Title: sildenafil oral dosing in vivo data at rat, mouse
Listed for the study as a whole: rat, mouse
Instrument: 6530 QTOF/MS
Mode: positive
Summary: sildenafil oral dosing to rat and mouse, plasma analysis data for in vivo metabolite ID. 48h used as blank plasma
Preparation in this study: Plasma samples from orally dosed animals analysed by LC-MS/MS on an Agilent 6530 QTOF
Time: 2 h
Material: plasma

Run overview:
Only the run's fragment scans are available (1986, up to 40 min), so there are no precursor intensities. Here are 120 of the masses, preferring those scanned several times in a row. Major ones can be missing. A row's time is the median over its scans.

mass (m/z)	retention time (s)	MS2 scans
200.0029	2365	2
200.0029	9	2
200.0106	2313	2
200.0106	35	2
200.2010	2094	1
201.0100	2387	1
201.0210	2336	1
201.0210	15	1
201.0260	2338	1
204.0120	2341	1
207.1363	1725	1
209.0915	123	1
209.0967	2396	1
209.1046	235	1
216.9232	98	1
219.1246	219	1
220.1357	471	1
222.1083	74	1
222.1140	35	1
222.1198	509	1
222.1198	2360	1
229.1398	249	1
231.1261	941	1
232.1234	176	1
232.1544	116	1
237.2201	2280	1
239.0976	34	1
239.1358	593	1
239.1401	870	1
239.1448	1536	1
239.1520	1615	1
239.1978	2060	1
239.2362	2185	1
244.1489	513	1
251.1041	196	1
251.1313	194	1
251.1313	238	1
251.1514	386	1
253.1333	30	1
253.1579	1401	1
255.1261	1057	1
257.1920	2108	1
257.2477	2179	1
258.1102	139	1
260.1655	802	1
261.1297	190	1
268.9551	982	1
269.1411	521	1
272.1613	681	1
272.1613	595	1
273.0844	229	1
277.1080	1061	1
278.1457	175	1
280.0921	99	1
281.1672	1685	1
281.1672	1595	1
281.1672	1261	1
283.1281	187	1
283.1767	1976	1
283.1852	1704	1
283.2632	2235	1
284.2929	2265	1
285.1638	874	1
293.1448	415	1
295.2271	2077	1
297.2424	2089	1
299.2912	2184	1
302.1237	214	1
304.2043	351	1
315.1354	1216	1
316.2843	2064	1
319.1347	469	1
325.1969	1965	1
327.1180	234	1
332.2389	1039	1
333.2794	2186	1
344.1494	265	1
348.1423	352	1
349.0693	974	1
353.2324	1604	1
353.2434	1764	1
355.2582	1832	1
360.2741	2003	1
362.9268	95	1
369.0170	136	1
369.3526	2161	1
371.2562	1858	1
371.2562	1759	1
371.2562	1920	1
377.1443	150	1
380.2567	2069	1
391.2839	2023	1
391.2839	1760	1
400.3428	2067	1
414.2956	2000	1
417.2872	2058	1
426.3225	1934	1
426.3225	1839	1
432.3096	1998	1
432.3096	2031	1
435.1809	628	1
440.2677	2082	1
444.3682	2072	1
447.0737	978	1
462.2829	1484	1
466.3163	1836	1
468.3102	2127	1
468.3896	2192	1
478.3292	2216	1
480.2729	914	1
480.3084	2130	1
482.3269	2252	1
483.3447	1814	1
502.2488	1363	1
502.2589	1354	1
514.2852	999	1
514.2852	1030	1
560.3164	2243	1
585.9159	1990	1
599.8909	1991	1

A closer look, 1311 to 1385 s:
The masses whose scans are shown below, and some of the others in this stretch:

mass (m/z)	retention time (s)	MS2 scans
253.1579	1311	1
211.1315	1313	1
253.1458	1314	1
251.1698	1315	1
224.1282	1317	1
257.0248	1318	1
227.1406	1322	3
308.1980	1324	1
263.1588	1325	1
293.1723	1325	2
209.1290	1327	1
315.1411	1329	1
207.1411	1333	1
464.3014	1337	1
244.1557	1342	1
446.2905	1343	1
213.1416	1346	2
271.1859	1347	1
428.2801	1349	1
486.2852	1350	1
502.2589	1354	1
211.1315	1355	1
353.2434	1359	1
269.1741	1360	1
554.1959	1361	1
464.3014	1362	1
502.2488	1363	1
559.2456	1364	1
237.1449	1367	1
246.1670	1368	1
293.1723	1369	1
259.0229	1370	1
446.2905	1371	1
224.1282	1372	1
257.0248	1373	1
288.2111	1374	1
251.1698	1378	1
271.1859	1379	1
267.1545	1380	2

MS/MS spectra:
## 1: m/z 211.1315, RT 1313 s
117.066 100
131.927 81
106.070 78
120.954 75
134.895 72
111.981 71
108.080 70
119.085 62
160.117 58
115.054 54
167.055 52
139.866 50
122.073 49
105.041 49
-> Possibly a dimer of the ion at 106.070. Small ions: 119.085 C9H11+.

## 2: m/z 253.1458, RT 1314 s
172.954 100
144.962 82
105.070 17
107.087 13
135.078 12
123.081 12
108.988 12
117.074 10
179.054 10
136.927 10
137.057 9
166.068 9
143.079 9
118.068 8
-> Mass differences fit C6H10O4 to 107.087. Small ions: 105.070 C8H9+.

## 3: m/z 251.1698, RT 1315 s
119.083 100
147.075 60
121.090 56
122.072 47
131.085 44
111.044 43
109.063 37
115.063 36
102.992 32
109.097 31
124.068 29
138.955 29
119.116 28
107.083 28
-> No annotation.

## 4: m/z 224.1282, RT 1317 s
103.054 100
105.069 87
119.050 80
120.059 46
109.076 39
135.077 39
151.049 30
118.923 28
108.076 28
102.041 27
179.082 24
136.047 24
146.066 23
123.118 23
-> Ion formula C12H18NO3+; adduct and structure open. Some main peaks are unassigned, so the spectrum may be mixed.

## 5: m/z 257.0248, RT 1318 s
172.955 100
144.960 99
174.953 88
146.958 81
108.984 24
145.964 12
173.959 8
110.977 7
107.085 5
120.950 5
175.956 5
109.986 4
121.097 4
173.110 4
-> Likely inorganic or metal-containing ion.

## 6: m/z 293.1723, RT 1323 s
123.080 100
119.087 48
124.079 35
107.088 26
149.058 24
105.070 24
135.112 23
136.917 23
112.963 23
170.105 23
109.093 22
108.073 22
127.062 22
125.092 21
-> No annotation.

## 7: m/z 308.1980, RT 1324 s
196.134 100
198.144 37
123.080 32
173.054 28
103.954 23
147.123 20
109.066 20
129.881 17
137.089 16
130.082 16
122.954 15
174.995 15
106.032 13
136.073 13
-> Not annotated.

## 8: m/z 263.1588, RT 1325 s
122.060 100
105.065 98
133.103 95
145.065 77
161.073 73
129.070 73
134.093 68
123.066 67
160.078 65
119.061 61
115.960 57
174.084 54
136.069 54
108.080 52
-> Small ions: 129.070 C10H9+.

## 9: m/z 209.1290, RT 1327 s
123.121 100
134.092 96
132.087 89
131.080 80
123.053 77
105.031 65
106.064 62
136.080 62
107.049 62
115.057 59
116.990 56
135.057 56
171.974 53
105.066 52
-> Ion formula probably C11H17N2O2+. A better scan would help confirm this. Some main peaks are unassigned, so the spectrum may be mixed.

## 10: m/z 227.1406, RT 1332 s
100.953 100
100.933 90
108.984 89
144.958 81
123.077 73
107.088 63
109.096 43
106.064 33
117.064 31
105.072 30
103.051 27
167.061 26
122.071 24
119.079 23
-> Small ions: 103.051 C3H7N2O2+.

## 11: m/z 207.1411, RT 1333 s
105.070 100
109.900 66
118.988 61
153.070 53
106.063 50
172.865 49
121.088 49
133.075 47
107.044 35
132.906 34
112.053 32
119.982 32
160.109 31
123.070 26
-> Unknown.

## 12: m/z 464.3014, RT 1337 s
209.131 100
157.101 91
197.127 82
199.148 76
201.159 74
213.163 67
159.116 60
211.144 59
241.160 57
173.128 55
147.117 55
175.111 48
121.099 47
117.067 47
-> Ion formula C26H42NO6+; adduct and structure open. A better scan would help confirm this.

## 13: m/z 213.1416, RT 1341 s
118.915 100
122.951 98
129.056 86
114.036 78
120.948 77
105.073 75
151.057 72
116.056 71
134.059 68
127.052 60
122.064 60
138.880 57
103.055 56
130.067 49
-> No annotation.

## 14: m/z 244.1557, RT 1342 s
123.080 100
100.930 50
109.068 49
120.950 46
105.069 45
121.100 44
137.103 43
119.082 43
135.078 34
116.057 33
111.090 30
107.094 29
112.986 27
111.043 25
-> No annotation.

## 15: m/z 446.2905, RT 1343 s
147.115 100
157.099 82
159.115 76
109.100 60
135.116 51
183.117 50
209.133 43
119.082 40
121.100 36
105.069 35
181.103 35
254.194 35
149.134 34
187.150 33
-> Ion formula probably C26H40NO5+. Some main peaks are unassigned, so the spectrum may be mixed.

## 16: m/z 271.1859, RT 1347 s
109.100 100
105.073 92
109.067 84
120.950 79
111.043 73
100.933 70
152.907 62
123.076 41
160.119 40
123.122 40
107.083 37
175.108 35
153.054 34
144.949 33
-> Unassigned.

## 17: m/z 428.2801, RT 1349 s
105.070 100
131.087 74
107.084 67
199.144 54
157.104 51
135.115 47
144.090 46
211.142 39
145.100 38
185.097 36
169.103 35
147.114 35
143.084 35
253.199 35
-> Ion formula probably C26H38NO4+. Another ion of the same compound would help confirm this. Some main peaks are unassigned, so the spectrum may be mixed.

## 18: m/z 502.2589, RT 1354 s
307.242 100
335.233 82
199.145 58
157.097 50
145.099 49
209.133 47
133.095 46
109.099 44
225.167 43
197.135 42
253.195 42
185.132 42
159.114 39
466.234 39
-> Not annotated.

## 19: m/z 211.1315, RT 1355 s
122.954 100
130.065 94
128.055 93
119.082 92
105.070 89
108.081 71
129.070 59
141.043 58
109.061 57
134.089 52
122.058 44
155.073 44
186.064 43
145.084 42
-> Small ions: 105.070 C8H9+.

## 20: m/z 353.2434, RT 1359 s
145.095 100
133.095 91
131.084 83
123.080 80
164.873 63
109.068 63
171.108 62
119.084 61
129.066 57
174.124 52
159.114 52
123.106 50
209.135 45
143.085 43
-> Small ions: 174.124 C7H16N3O2+, 143.085 C11H11+, 129.066 C5H9N2O2+.

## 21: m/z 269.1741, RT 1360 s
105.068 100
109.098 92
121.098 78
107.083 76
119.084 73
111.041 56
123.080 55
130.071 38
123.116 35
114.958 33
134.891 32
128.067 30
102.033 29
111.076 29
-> Mass differences fit C6H10O4 to 123.116.

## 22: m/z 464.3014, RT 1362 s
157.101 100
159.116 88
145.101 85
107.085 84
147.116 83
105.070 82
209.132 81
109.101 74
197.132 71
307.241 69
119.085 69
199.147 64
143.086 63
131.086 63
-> Ion formula C26H42NO6+; adduct and structure open. Class: Steroids and steroid derivatives.
Peak assignments:
  m/z 105.070 C8H9+
  m/z 107.085 C8H11+
  m/z 109.101 C8H13+
  m/z 119.085 C9H11+
  m/z 131.086 C10H11+
  m/z 143.086 C11H11+
  m/z 145.101 C11H13+
  m/z 147.116 C11H15+
  m/z 157.101 C12H13+
  m/z 159.116 C12H15+
  m/z 197.132 C15H17+
  m/z 199.147 C15H19+
  m/z 209.132 C16H17+
  m/z 307.241 C23H31+

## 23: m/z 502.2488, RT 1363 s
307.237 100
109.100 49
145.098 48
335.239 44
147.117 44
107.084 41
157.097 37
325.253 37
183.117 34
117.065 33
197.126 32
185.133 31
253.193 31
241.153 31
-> Small ions: 157.097 C7H13N2O2+, 147.117 C11H15+, 145.098 C6H13N2O2+.

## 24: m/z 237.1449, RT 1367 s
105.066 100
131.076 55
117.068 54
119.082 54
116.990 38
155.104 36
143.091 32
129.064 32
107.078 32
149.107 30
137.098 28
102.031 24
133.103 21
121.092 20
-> Small ions: 119.082 C4H11N2O2+, 105.066 C3H9N2O2+.

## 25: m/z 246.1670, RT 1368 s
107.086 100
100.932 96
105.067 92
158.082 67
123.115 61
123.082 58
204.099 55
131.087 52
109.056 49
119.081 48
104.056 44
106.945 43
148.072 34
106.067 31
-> No annotation.

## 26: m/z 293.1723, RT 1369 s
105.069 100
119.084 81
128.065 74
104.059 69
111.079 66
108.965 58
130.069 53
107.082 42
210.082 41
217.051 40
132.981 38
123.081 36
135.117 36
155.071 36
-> Ion formula probably C15H26NaO4+. Another ion of the same compound would help confirm this. Some main peaks are unassigned, so the spectrum may be mixed.

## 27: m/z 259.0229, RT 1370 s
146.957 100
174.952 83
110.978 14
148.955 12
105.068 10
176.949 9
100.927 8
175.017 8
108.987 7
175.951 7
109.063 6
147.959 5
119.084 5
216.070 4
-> Likely inorganic or metal-containing ion.

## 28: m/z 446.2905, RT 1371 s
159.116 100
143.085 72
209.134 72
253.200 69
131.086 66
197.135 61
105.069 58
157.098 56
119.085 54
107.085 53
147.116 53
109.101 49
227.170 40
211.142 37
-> Ion formula C26H40NO5+; adduct and structure open.

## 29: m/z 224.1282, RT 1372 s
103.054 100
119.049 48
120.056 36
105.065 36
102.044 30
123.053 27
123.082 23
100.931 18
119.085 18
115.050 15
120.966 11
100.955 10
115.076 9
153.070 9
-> Ion formula C12H18NO3+; adduct and structure open.

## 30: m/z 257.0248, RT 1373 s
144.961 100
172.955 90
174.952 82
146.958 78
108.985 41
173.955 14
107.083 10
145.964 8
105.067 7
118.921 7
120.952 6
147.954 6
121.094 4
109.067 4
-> Likely inorganic or metal-containing ion.

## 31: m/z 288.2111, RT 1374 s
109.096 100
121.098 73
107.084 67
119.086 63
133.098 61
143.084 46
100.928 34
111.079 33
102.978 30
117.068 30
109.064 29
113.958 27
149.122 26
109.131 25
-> Unknown.

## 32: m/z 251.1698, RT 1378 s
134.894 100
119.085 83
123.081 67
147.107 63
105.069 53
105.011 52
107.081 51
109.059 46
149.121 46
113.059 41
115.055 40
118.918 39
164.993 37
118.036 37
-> Unassigned.

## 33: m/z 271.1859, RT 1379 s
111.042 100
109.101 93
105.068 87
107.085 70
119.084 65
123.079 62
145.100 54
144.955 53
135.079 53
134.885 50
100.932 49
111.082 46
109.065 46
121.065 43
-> Small ions: 109.101 C8H13+.

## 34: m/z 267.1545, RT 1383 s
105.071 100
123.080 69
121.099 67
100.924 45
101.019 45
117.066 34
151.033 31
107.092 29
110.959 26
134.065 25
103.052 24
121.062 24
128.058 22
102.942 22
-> Small ions: 117.066 C4H9N2O2+.

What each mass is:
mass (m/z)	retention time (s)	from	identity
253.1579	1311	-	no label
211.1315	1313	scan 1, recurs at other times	no label (perhaps background, or a peak's tail)
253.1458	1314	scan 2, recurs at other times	no label (perhaps background, or a peak's tail)
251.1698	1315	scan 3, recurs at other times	no label (perhaps background, or a peak's tail)
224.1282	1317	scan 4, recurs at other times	probably C12H18NO3+ (the spectrum may be mixed) (perhaps background, or a peak's tail)
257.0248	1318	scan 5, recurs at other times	probably an inorganic or metal-containing ion (perhaps background, or a peak's tail)
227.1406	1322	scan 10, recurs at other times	no label (perhaps background, or a peak's tail)
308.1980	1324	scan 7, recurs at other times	no label (perhaps background, or a peak's tail)
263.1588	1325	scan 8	no label
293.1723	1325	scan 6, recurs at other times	no label (perhaps background, or a peak's tail)
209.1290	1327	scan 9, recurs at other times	tentatively C11H17N2O2+ (the spectrum may be mixed) (perhaps background, or a peak's tail)
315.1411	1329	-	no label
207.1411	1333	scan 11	no label
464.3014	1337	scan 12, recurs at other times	probably C26H42NO6+ (perhaps background, or a peak's tail)
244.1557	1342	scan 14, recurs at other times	no label (perhaps background, or a peak's tail)
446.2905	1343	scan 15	tentatively C26H40NO5+ (the spectrum may be mixed)
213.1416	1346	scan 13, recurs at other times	no label (perhaps background, or a peak's tail)
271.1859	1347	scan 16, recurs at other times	no label (perhaps background, or a peak's tail)
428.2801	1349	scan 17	tentatively C26H38NO4+ (the spectrum may be mixed)
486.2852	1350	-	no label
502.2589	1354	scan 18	no label
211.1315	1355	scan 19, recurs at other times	no label (perhaps background, or a peak's tail)
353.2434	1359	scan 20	no label
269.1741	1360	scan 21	no label
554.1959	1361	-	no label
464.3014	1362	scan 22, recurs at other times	C26H42NO6+ (perhaps background, or a peak's tail)
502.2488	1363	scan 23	no label
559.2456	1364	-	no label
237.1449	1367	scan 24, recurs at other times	no label (perhaps background, or a peak's tail)
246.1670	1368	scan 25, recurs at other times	no label (perhaps background, or a peak's tail)
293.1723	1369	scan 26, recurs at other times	tentatively C15H26NaO4+ (the spectrum may be mixed) (perhaps background, or a peak's tail)
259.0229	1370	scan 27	probably an inorganic or metal-containing ion
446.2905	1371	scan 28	probably C26H40NO5+
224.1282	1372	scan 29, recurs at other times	probably C12H18NO3+ (perhaps background, or a peak's tail)
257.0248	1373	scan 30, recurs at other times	probably an inorganic or metal-containing ion (perhaps background, or a peak's tail)
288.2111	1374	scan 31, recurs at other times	no label (perhaps background, or a peak's tail)
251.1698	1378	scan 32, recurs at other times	no label (perhaps background, or a peak's tail)
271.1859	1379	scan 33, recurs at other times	no label (perhaps background, or a peak's tail)
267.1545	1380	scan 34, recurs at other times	no label (perhaps background, or a peak's tail)